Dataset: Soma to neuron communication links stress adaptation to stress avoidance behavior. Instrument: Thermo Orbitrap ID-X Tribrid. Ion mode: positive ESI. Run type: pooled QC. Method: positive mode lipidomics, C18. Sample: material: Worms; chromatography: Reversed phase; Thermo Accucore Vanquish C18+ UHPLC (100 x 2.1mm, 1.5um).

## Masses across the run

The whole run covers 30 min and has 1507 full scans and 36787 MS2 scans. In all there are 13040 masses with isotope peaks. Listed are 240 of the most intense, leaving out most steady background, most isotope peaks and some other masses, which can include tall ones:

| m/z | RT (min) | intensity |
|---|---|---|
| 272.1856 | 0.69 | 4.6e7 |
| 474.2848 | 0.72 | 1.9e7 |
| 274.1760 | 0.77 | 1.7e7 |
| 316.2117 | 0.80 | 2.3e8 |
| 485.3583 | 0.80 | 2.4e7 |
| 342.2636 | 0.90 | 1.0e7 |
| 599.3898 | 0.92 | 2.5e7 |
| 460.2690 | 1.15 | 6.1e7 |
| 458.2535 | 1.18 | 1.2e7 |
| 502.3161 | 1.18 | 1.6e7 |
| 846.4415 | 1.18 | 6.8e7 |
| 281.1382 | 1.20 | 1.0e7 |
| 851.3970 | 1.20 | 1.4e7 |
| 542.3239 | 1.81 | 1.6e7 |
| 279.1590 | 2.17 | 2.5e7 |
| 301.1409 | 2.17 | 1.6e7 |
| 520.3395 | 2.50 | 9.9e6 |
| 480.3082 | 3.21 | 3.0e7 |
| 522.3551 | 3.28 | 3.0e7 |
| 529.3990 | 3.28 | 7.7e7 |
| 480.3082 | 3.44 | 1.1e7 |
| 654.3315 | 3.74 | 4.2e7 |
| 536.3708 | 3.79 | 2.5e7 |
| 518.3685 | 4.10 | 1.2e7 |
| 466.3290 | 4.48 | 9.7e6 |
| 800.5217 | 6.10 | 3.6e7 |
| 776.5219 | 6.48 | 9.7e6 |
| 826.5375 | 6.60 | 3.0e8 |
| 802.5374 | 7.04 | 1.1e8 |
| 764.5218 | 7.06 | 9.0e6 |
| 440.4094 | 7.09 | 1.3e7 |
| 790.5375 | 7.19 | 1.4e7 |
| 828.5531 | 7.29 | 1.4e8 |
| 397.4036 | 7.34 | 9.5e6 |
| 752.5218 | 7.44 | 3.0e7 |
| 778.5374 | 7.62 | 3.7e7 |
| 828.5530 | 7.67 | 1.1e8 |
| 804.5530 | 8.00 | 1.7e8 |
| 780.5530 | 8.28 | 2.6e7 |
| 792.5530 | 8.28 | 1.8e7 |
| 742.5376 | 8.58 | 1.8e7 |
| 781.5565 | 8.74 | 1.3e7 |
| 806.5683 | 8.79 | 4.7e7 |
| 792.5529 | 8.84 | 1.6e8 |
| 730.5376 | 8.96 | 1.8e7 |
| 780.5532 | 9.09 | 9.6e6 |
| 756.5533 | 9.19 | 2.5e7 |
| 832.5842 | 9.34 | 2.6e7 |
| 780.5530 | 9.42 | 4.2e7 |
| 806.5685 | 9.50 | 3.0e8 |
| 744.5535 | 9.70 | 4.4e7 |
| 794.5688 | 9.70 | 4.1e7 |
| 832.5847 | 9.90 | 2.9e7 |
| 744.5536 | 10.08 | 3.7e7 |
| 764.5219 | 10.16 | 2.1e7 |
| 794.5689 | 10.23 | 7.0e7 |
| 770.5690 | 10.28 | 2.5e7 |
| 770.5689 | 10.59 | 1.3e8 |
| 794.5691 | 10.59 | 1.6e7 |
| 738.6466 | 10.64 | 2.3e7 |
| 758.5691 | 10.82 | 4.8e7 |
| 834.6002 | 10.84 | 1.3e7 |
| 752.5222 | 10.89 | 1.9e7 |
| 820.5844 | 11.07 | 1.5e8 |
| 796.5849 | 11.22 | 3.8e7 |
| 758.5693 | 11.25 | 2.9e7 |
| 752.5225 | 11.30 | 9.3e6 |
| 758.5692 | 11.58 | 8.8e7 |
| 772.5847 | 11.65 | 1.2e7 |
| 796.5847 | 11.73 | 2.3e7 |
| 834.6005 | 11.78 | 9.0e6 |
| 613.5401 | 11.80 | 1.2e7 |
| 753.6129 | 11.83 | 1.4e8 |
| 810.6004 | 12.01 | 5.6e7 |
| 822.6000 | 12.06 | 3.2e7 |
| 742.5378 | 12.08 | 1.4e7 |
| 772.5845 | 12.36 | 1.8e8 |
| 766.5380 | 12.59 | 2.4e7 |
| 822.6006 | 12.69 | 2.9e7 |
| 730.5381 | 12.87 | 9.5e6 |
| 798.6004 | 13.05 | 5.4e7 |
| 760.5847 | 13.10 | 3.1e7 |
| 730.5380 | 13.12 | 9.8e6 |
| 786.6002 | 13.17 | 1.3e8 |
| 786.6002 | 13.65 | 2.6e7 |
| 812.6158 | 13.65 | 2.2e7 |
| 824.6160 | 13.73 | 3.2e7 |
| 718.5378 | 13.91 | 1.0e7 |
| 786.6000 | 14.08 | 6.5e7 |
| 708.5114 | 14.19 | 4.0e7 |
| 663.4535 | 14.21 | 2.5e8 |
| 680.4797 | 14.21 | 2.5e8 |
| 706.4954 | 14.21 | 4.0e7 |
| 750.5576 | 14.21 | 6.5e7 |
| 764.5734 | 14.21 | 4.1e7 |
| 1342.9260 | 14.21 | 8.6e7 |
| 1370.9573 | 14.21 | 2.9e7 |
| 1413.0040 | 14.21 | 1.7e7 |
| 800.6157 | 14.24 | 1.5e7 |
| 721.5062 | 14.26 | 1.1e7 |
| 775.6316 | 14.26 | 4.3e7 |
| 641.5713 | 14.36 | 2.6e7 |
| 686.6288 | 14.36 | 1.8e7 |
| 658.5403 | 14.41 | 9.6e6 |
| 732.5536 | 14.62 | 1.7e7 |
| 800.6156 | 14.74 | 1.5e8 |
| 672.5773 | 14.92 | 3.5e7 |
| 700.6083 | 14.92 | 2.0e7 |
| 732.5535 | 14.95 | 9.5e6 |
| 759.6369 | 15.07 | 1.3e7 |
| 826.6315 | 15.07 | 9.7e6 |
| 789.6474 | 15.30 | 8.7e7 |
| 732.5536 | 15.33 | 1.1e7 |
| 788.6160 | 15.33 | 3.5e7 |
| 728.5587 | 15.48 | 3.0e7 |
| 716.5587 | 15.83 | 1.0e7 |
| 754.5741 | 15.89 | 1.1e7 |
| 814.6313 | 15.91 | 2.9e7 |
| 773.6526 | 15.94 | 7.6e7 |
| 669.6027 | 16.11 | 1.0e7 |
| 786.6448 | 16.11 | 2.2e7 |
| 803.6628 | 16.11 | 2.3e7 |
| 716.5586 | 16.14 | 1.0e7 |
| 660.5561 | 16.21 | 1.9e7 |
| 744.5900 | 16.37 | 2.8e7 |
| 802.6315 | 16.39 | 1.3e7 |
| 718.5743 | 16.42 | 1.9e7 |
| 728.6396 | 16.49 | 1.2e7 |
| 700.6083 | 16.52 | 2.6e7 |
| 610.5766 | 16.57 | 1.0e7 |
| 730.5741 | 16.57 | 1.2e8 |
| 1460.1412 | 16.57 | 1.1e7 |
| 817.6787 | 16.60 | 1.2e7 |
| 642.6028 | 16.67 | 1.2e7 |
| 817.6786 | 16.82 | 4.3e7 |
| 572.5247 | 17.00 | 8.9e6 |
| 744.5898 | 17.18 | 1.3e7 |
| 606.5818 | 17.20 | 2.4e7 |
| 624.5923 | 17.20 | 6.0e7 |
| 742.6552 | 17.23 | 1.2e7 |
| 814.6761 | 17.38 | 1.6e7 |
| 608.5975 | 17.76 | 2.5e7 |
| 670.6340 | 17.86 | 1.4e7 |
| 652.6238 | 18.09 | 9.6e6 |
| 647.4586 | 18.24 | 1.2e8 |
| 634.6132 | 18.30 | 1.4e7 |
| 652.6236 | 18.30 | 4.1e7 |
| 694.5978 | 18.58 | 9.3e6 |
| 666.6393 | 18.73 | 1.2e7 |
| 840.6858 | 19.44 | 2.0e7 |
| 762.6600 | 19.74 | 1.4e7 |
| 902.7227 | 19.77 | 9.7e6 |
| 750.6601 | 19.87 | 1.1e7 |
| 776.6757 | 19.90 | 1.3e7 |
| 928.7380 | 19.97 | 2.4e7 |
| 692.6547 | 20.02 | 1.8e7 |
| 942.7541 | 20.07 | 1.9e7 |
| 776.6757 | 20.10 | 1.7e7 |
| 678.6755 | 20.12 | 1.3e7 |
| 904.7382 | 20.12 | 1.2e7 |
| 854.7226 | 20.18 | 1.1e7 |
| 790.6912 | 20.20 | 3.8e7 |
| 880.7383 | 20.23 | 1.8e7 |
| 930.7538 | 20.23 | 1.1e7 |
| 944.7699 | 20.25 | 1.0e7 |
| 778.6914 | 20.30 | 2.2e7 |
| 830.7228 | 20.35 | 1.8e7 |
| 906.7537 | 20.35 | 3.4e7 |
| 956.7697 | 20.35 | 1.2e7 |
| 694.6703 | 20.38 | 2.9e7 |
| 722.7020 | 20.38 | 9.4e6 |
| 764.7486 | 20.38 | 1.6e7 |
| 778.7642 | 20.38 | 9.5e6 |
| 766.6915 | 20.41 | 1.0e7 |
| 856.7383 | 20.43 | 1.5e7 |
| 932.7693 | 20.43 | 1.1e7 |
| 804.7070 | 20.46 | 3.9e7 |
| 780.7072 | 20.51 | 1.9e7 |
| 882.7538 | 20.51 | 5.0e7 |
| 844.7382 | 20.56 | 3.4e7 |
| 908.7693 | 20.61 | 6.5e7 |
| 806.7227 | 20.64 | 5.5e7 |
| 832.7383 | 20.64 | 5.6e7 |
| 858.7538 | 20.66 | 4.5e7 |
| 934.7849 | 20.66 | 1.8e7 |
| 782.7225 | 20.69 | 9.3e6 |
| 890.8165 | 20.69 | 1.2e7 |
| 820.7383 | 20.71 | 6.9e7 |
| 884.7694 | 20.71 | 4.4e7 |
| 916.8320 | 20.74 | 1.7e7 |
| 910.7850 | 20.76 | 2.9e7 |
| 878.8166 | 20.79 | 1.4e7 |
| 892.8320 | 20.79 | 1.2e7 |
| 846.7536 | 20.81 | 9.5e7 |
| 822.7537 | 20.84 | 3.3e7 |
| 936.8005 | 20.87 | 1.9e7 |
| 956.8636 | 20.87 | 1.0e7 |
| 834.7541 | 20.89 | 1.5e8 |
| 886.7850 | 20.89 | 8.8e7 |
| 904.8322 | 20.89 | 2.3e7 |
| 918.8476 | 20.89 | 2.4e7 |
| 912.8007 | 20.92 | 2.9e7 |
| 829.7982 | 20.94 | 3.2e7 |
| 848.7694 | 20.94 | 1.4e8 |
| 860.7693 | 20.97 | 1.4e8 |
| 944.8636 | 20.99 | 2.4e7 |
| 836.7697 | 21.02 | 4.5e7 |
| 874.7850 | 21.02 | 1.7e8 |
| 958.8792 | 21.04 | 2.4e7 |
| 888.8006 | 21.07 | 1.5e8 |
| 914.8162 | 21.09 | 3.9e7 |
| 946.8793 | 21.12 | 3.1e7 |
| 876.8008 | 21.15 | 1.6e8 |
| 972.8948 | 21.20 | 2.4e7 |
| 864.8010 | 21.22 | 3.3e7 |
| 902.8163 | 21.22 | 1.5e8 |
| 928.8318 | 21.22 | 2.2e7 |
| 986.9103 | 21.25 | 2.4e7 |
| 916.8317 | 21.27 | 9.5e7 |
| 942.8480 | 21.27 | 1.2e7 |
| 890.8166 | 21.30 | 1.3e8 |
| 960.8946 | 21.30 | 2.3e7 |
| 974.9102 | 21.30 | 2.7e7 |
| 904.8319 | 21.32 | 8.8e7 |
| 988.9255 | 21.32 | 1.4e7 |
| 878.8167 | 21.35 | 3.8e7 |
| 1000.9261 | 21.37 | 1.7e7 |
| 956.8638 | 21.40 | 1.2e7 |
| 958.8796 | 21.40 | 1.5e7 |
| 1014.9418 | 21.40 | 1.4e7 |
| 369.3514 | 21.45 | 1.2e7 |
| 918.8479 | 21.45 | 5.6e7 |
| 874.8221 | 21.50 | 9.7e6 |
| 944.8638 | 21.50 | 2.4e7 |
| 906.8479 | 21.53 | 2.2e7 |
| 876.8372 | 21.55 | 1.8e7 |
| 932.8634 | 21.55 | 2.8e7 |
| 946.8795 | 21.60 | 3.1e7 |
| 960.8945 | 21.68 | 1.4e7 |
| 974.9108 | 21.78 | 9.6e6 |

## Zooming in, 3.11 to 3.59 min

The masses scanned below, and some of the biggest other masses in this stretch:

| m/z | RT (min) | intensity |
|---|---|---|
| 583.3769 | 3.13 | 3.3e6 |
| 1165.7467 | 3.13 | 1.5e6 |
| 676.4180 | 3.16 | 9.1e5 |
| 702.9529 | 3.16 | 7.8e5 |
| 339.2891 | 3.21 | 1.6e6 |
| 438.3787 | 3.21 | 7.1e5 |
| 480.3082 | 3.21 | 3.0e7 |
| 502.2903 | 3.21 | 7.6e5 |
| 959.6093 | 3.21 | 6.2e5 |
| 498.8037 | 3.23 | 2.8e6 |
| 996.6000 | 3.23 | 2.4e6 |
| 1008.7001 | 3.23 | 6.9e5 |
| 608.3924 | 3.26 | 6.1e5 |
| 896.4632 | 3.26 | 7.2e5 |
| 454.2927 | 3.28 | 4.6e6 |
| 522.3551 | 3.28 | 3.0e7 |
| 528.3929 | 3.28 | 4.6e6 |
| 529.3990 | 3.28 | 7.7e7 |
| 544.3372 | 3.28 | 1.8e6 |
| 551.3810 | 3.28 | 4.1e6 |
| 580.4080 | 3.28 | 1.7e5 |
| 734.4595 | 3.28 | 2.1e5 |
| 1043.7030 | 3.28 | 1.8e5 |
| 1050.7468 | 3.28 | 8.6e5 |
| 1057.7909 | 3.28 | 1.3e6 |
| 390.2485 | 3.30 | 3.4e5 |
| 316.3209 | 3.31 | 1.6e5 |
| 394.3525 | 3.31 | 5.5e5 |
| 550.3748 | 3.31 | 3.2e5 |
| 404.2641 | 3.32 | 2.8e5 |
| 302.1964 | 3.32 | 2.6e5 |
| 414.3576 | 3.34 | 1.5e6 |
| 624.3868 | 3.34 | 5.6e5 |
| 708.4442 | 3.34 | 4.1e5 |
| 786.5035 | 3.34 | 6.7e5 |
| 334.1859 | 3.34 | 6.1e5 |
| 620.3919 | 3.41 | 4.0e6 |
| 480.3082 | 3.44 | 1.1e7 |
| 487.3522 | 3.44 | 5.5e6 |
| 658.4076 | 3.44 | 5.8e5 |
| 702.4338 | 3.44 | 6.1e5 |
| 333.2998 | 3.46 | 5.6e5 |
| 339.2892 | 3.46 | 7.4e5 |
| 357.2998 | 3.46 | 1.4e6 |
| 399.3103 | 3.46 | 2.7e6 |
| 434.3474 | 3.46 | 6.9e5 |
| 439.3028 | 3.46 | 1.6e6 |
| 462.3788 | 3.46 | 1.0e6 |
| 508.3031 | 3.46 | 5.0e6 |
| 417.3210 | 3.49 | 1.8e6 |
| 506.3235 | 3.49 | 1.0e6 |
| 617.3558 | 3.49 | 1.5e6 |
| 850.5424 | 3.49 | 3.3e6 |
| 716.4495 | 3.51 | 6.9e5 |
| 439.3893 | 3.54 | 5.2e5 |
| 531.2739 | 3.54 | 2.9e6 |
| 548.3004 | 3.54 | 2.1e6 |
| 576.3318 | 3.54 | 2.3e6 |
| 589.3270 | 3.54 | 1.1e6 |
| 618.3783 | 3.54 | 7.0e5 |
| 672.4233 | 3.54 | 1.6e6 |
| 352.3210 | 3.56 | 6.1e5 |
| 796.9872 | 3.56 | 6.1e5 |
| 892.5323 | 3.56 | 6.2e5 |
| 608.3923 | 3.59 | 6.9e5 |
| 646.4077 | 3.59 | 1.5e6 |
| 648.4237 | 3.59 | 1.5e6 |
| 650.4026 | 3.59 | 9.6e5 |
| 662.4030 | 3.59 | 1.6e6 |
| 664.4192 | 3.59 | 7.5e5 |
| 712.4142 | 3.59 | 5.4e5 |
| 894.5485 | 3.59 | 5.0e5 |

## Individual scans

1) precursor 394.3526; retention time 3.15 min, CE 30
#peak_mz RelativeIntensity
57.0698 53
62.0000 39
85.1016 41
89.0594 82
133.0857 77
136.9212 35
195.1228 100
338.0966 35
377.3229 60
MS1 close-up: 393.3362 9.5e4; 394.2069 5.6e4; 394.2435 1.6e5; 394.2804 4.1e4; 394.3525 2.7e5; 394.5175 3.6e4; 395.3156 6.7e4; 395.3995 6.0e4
Ion C21H48NO5+, likely [M+NH4]+ of C21H44O5; structure open. Estimated probability 0.94. Likely class: Organooxygen compounds.
Peaks: 57.0698: C4H9+ | 85.1016: C6H13+ | 195.1228: C8H19O5+ (C13H29N lost)

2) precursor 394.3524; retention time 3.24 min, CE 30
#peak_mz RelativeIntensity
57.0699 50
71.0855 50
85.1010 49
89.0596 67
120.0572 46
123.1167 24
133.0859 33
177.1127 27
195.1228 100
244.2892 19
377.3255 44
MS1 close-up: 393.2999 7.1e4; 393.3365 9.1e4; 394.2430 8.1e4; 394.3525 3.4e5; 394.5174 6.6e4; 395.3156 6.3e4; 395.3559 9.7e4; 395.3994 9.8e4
Ion C21H48NO5+, likely [M+NH4]+ of C21H44O5; structure open. Estimated probability 0.96. Likely class: Organooxygen compounds.
Peaks: 57.0699: C4H9+ | 71.0855: C5H11+ | 85.1010: C6H13+ | 123.1167: C9H15+ | 195.1228: C8H19O5+ (C13H29N lost) | 377.3255: C21H45O5+ (NH3 lost)

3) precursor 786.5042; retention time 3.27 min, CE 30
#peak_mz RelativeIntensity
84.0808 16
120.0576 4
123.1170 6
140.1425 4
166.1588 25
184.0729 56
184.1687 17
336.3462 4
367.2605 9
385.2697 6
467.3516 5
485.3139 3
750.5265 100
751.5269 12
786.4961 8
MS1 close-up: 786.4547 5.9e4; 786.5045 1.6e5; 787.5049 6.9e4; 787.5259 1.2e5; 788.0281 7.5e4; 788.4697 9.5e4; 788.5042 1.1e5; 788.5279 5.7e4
Level 4: C45H73NO8P+.
Peaks: 84.0808: C5H10N+ | 123.1170: C9H15+ | 140.1425: C9H18N+ | 166.1588: C11H20N+ | 184.0729: C5H15NO4P+ | 184.1687: C11H22NO+ | 367.2605: C18H40O5P+ | 385.2697: C18H42O6P+ | 467.3516: C31H47O3+ | 786.4961: precursor

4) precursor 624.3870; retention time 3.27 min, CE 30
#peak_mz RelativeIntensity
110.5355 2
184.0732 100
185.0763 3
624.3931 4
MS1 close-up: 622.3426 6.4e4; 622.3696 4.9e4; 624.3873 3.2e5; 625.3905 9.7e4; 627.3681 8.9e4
Tentatively the lipid PC 22:1;O2 (C30H59NO10P, [M]+). A better scan would help confirm this. Estimated probability 0.57.
Peaks: 184.0732: C5H15NO4P+ | 624.3931: precursor

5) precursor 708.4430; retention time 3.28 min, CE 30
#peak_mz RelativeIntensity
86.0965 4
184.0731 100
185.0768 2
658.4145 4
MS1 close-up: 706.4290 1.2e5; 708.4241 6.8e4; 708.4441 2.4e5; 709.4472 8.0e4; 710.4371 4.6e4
Best ion formula, uncertain: C35H67NO11P+.
Peaks: 184.0731: C5H15NO4P+

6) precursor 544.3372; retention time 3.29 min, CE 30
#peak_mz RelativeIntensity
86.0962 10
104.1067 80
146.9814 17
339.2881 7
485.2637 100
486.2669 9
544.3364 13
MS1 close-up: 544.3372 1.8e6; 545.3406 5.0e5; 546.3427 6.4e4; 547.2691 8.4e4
C26H52NO7P, seen as [M+Na]+: LPC 18:1. Double-bond position and branching are not determined.
Peaks: 86.0962: C5H12N+ | 104.1067: C5H14NO+ | 146.9814: C2H5NaO4P+ | 339.2881: C21H39O3+ | 485.2637: C23H43NaO7P+ (C3H9N lost) | 544.3364: precursor

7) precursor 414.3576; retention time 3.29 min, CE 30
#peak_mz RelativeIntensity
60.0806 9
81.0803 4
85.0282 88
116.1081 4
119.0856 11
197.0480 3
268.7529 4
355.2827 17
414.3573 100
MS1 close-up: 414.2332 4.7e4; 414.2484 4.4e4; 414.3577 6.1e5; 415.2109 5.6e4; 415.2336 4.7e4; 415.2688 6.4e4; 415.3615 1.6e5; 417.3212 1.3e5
Lipid: CAR 17:0 (C24H47NO4, [M+H]+).
Peaks: 60.0806: C3H10N+ | 85.0282: C4H5O2+ | 119.0856: C9H11+ | 355.2827: C21H39O4+ (C3H9N lost) | 414.3573: precursor

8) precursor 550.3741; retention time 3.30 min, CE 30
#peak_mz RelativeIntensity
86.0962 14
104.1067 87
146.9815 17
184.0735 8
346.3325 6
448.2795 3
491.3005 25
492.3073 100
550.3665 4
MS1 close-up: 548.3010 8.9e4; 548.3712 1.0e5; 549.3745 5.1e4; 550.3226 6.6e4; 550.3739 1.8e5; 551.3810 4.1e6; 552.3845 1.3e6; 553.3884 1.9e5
Losses from the precursor: C3H9N to 491.3005. Fragments with one fitting formula: 104.1067 C5H14NO+, 86.0962 C5H12N+.

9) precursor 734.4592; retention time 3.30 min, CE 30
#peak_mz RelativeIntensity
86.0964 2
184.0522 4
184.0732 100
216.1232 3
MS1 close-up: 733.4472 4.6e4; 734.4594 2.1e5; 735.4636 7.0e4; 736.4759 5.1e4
Candidate ion formulas, none certain: C37H69NO11P+, score 0.46.

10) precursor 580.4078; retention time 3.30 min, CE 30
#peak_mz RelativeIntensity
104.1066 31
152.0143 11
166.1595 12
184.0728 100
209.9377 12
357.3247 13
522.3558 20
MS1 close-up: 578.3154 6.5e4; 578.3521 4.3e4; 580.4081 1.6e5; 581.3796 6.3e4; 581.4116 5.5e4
Best ion formula, uncertain: C28H59N3O7P+. A better scan would help confirm this. Estimated probability 0.72.
Peaks: 104.1066: C5H14NO+ | 166.1595: C11H20N+ | 184.0728: C5H15NO4P+ | 522.3558: C26H53NO7P+ (C2H6N2 lost)

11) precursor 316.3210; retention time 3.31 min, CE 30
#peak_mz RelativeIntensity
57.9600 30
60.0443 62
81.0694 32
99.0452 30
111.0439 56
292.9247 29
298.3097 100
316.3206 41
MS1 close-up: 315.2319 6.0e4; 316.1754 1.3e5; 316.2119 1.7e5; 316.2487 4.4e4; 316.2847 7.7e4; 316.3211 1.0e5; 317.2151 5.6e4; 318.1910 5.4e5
Composition C19H42NO2+; not identified further. Estimated probability 0.93.
Chance of each structure for C19H41NO2 [M+H]+: 2-(methylamino)octadecane-1,3-diol, CCCCCCCCCCCCCCCC(O)C(CO)NC 16% | other 84%
Peaks: 60.0443: C2H6NO+ | 81.0694: C6H9+ | 298.3097: C19H40NO+ (H2O lost) | 316.3206: precursor

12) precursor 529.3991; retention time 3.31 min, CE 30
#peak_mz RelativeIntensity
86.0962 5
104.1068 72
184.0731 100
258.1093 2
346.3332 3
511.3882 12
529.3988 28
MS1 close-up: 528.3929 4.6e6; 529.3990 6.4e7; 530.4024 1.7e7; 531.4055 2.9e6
Losses from the precursor: H2O to 511.3882. Candidate ion formulas, none certain: C32H53N2O4+, score 0.83. Top candidate: [M+H]+ of C32H52N2O4. If C32H53N2O4+: fragment formulas: 511.3882 C32H51N2O3+, 104.1068 C5H14NO+, 86.0962 C5H12N+.

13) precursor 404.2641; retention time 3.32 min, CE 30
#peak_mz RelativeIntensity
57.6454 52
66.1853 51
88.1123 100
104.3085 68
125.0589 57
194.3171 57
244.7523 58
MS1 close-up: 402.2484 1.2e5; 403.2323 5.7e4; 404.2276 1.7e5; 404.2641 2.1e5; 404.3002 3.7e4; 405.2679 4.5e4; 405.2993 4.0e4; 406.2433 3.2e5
Best ion formula, uncertain: C20H38NO7+. Much of the strong signal is not assigned to this ion. The spectrum may be mixed.

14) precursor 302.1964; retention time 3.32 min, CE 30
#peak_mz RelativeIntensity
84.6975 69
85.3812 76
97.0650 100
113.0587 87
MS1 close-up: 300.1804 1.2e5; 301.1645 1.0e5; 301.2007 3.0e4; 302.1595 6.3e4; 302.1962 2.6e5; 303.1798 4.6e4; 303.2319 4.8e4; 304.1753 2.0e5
Composition C15H28NO5+; not identified further. A better scan would help confirm this. Estimated probability 0.94.
Peaks: 97.0650: C6H9O+ | 113.0587: C6H9O2+ (C9H19NO3 lost)

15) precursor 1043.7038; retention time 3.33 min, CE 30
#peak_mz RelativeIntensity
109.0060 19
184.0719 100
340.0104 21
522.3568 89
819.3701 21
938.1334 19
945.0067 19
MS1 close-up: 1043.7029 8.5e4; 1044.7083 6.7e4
Comes out with scan 6, and together they fit one molecule, C26H52NO7P, as [M+Na]+ there and [2M+H]+ here. That would make the ion C52H105N2O14P2+.

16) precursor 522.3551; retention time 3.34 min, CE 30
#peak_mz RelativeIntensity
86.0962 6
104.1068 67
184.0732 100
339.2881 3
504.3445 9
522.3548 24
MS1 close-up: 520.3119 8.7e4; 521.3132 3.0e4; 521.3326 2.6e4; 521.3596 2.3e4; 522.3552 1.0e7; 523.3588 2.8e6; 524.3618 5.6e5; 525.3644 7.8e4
Appears at about the same time as scan 6, and the two masses fit one molecule, C26H52NO7P, as [M+Na]+ there and [M+H]+ here. Level 3: LPC 18:1 | C26H52NO7P | [M+H]+.
Peaks: 86.0962: C5H12N+ | 104.1068: C5H14NO+ | 184.0732: C5H15NO4P+ | 504.3445: C26H51NO6P+ (H2O lost) | 522.3548: precursor

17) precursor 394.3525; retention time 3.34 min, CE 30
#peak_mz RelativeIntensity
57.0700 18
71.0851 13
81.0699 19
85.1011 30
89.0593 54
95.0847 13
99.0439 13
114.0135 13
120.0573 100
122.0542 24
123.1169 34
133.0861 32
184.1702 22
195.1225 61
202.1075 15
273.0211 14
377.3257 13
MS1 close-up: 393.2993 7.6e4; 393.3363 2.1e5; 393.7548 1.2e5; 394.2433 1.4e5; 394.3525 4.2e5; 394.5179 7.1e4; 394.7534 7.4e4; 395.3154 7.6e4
Best ion formula, uncertain: C21H48NO5+. Estimated probability 0.74. The spectrum may be mixed.
Peaks: 57.0700: C4H9+ | 71.0851: C5H11+ | 81.0699: C6H9+ | 85.1011: C6H13+ | 95.0847: C7H11+ | 99.0439: C5H7O2+ | 123.1169: C9H15+ | 184.1702: C11H22NO+ | 195.1225: C8H19O5+ (C13H29N lost) | 377.3257: C21H45O5+ (NH3 lost)

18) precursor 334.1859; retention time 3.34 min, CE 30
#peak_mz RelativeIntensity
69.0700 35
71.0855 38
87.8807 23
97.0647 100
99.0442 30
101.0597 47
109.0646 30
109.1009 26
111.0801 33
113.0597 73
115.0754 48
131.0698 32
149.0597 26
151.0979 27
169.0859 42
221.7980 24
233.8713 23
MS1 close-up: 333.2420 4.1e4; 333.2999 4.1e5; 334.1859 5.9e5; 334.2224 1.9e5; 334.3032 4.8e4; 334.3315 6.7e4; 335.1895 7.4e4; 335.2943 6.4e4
Composition C15H28NO7+; not identified further. Estimated probability 0.97.
Peaks: 69.0700: C5H9+ | 71.0855: C5H11+ | 97.0647: C6H9O+ | 99.0442: C5H7O2+ | 101.0597: C5H9O2+ | 109.0646: C7H9O+ | 109.1009: C8H13+ | 111.0801: C7H11O+ | 113.0597: C6H9O2+ | 115.0754: C6H11O2+ | 131.0698: C6H11O3+ | 149.0597: C9H9O2+ | 151.0979: C9H13NO+• | 169.0859: C9H13O3+ (C6H15NO4 lost)

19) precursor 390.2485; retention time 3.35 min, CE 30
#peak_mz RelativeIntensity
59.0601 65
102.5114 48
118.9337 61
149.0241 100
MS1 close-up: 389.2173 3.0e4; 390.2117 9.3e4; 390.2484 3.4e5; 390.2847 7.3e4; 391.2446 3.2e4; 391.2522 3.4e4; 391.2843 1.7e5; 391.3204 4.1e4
Best ion formula, uncertain: C19H36NO7+. A better scan would help confirm this. Much of the strong signal is not assigned to this ion.

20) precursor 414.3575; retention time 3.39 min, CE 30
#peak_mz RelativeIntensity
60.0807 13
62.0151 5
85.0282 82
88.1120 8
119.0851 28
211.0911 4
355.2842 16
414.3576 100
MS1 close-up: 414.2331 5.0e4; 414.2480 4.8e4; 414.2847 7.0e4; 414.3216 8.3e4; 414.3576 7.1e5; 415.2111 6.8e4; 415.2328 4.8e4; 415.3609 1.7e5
CAR 17:0, C24H47NO4, [M+H]+; acylcarnitine by its class-specific fragments.
Peaks: 60.0807: C3H10N+ | 85.0282: C4H5O2+ | 88.1120: C5H14N+ | 119.0851: C9H11+ | 355.2842: C21H39O4+ (C3H9N lost) | 414.3576: precursor

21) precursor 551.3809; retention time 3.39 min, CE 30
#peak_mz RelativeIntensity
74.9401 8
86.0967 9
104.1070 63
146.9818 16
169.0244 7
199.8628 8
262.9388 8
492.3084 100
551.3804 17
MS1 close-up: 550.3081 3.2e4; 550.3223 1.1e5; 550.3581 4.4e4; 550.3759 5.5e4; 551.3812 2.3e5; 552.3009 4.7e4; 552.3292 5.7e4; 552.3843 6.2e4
Fragments with one fitting formula: 169.0244 C6H5N2O4+, 104.1070 C5H14NO+, 86.0967 C5H12N+. Candidate ion formulas, none certain: C32H52N2NaO4+, score 0.10.

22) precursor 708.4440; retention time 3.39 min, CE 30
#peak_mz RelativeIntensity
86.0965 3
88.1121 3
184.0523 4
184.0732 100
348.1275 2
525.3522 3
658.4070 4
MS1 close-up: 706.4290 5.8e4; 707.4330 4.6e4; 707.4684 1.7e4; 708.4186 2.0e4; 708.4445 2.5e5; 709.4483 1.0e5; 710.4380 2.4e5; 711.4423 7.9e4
Candidate ion formulas, none certain: C35H67NO11P+, score 0.84. Top candidate: [M+H]+ of C35H66NO11P.

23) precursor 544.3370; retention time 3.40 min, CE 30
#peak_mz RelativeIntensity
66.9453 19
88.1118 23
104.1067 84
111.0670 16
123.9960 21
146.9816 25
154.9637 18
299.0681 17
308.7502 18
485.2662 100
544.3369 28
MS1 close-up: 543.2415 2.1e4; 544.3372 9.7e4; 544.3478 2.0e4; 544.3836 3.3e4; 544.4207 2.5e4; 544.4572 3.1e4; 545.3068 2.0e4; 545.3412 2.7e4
Best ion formula, uncertain: C26H52NNaO7P+. A better scan would help confirm this. The spectrum may be mixed.

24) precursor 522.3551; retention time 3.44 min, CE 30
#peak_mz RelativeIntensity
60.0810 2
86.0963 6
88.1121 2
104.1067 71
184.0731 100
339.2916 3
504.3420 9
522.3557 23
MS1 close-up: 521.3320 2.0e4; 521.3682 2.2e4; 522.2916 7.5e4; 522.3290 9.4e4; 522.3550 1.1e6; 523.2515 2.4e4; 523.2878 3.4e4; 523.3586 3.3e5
Comes out with scan 6, and the two masses fit one molecule, C26H52NO7P, as [M+Na]+ there and [M+H]+ here. Fragments are those of a lysophosphatidylcholine. Mass fits LPC 18:1, C26H52NO7P, as [M+H]+.
Peaks: 86.0963: C5H12N+ | 104.1067: C5H14NO+ | 184.0731: C5H15NO4P+ | 522.3557: precursor

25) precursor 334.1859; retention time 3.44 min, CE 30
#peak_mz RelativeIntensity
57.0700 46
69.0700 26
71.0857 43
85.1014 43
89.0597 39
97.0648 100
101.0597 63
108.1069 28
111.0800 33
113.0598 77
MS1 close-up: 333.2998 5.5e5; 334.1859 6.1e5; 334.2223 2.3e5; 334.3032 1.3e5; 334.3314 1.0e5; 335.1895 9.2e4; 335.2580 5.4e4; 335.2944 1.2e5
Composition C15H28NO7+; not identified further. Estimated probability 0.95.
Peaks: 57.0700: C4H9+ | 69.0700: C5H9+ | 71.0857: C5H11+ | 85.1014: C6H13+ | 89.0597: C4H9O2+ | 97.0648: C6H9O+ | 101.0597: C5H9O2+ | 111.0800: C7H11O+ | 113.0598: C6H9O2+

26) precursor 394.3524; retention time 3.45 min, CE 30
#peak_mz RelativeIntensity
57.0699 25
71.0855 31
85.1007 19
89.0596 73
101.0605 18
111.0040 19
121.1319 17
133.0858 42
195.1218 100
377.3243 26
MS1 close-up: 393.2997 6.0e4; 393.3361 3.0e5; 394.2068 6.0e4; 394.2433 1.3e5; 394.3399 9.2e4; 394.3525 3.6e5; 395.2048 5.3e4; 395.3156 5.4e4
Ion C21H48NO5+, likely [M+NH4]+ of C21H44O5; structure open. Estimated probability 0.96. Likely class: Organooxygen compounds.
Peaks: 57.0699: C4H9+ | 71.0855: C5H11+ | 85.1007: C6H13+ | 101.0605: C5H9O2+ | 195.1218: C8H19O5+ (C13H29N lost) | 377.3243: C21H45O5+ (NH3 lost)

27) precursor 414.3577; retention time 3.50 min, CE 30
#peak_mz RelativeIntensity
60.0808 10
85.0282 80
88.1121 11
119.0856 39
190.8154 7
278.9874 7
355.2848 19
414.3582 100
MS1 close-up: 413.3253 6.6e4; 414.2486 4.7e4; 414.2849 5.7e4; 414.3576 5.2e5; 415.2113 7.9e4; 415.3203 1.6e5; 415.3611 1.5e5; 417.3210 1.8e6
Lipid: CAR 17:0 (C24H47NO4, [M+H]+).
Peaks: 60.0808: C3H10N+ | 85.0282: C4H5O2+ | 88.1121: C5H14N+ | 119.0856: C9H11+ | 414.3582: precursor

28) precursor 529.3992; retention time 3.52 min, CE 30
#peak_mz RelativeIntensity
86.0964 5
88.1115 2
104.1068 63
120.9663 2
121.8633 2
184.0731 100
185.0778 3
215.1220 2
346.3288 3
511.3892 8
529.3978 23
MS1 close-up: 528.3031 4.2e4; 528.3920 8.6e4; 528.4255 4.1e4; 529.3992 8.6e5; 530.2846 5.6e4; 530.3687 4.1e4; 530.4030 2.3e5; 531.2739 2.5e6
Candidate ion formulas, none certain: C32H53N2O4+, score 0.85. Top candidate: [M+H]+ of C32H52N2O4. If C32H53N2O4+: fragment formulas: 511.3892 C32H51N2O3+, 104.1068 C5H14NO+, 86.0964 C5H12N+.

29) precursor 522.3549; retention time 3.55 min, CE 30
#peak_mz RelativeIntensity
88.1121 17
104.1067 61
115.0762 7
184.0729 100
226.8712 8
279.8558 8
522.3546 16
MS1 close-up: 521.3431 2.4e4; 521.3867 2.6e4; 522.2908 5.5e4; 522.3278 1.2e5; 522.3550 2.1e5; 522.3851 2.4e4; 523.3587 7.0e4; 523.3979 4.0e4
This mass peaks at the same time as that of scan 6, and the two masses fit one molecule, C26H52NO7P, as [M+Na]+ there and [M+H]+ here. lysophosphatidylcholine; LPC 18:1; C26H52NO7P; [M+H]+.
Peaks: 88.1121: C5H14N+ | 104.1067: C5H14NO+ | 184.0729: C5H15NO4P+ | 522.3546: precursor

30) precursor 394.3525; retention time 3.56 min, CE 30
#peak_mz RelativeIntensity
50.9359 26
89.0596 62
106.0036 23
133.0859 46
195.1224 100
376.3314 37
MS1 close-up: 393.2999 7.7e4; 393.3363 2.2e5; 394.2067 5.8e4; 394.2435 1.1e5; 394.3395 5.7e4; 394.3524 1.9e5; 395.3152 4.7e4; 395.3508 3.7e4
Ion C21H48NO5+, likely [M+NH4]+ of C21H44O5; structure open. Estimated probability 0.93. Likely class: Organooxygen compounds.
Chance of each structure for C21H44O5 [M+NH4]+: 2-[2-[2-(2-tridecoxyethoxy)ethoxy]ethoxy]ethanol, CCCCCCCCCCCCCOCCOCCOCCOCCO 13% | 2-[2-[2-(2-tridecan-7-yloxyethoxy)ethoxy]ethoxy]ethanol, CCCCCCC(CCCCCC)OCCOCCOCCOCCO 6% | CCCCCCCCCCCC(C)OCCOCCOCCOCCO (in silico) 4% | other 77%
Peaks: 195.1224: C8H19O5+ (C13H29N lost)

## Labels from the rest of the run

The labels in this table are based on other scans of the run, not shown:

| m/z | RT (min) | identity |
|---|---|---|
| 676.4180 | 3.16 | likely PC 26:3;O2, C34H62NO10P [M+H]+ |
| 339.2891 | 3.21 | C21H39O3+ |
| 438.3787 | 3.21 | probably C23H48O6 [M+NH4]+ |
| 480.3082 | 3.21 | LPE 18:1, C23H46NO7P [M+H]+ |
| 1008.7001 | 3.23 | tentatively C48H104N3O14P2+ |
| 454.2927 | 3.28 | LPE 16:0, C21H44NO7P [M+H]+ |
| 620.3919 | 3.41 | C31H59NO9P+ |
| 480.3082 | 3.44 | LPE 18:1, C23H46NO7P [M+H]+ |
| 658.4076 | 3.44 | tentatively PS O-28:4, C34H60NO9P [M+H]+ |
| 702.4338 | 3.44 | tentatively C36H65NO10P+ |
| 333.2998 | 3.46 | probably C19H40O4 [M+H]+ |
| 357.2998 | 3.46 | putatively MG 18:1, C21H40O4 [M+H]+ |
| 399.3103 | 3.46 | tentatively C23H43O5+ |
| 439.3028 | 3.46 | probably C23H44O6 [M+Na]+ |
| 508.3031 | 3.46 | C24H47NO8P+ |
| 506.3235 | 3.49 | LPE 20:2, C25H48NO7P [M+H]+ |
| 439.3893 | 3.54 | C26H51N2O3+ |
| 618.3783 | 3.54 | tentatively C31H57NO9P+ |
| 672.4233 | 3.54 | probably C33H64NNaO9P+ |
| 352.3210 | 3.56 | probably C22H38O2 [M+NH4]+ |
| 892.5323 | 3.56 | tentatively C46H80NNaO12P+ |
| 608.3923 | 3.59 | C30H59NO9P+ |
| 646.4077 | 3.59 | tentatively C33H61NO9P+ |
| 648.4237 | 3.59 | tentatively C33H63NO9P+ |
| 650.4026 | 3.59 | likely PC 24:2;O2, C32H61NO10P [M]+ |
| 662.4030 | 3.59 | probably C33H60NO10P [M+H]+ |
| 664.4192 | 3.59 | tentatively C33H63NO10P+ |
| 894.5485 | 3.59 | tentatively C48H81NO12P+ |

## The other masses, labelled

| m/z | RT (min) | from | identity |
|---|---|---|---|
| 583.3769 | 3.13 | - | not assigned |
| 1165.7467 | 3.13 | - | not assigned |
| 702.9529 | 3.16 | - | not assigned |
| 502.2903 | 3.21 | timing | probably [M+Na]+ of the molecule that gives 480.3082 (LPE 18:1) |
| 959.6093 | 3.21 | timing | probably [2M+H]+ of the molecule that gives 480.3082 (LPE 18:1) |
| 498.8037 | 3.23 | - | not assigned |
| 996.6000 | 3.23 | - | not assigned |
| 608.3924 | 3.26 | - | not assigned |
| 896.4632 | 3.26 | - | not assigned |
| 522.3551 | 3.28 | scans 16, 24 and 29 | LPC 18:1, C26H52NO7P [M+H]+ |
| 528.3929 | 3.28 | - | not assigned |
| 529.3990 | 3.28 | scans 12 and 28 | not assigned |
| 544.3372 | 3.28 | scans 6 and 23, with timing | probably [M+Na]+ of the molecule that gives 522.3551 (LPC 18:1) |
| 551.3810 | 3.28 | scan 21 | not assigned |
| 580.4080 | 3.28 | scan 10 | tentatively C28H59N3O7P+ |
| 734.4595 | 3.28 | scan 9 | not assigned |
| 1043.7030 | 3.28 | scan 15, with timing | probably [2M+H]+ of the molecule that gives 522.3551 (LPC 18:1) |
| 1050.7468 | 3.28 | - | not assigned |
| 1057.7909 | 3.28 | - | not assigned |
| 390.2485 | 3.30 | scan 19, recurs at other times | tentatively C19H36NO7+ (the spectrum may be mixed) (perhaps background, or a peak's tail) |
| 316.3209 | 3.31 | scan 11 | C19H42NO2+ |
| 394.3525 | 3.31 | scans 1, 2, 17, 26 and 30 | probably C21H44O5 [M+NH4]+ |
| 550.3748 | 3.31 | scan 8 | not assigned |
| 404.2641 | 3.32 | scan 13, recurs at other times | tentatively C20H38NO7+ (the spectrum may be mixed) (perhaps background, or a peak's tail) |
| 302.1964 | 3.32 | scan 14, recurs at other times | probably C15H28NO5+ (perhaps background, or a peak's tail) |
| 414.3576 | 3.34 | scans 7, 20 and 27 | CAR 17:0, C24H47NO4 [M+H]+ |
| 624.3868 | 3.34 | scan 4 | tentatively PC 22:1;O2, C30H59NO10P [M]+ |
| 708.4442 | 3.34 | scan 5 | tentatively C35H67NO11P+ |
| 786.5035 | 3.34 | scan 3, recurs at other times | C45H73NO8P+ (perhaps background, or a peak's tail) |
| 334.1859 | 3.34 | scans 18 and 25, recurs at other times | C15H28NO7+ (perhaps background, or a peak's tail) |
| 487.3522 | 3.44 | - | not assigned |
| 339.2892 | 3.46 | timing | probably [M+H-H2O]+ of the molecule that gives 357.2998 (putatively MG 18:1) |
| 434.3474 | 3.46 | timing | probably [M+NH4]+ of the molecule that gives 439.3028 (C23H44O6) |
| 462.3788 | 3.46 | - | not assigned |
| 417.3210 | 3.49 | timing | probably [M+H]+ of the molecule that gives 439.3028 (C23H44O6) |
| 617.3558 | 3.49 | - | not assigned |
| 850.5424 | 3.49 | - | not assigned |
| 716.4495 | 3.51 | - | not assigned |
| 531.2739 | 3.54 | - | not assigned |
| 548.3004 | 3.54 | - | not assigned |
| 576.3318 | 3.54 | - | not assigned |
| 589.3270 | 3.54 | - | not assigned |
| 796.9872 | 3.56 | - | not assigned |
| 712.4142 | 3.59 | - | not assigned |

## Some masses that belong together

- At 3.21 min, 3 masses probably come from one molecule, LPE 18:1 (C23H46NO7P): 480.3082 [M+H]+, 502.2903 [M+Na]+ and 959.6093 [2M+H]+.
- At 3.28 min, 3 masses probably come from one molecule, LPC 18:1 (C26H52NO7P): 522.3551 [M+H]+, 544.3372 [M+Na]+ and 1043.7030 [2M+H]+.
- At 3.46 min, 2 masses probably come from one molecule, putatively MG 18:1 (C21H40O4): 357.2998 [M+H]+ and 339.2892 [M+H-H2O]+.
- At 3.46 min, 3 masses probably come from one molecule, C23H44O6: 439.3028 [M+Na]+, 417.3210 [M+H]+ and 434.3474 [M+NH4]+.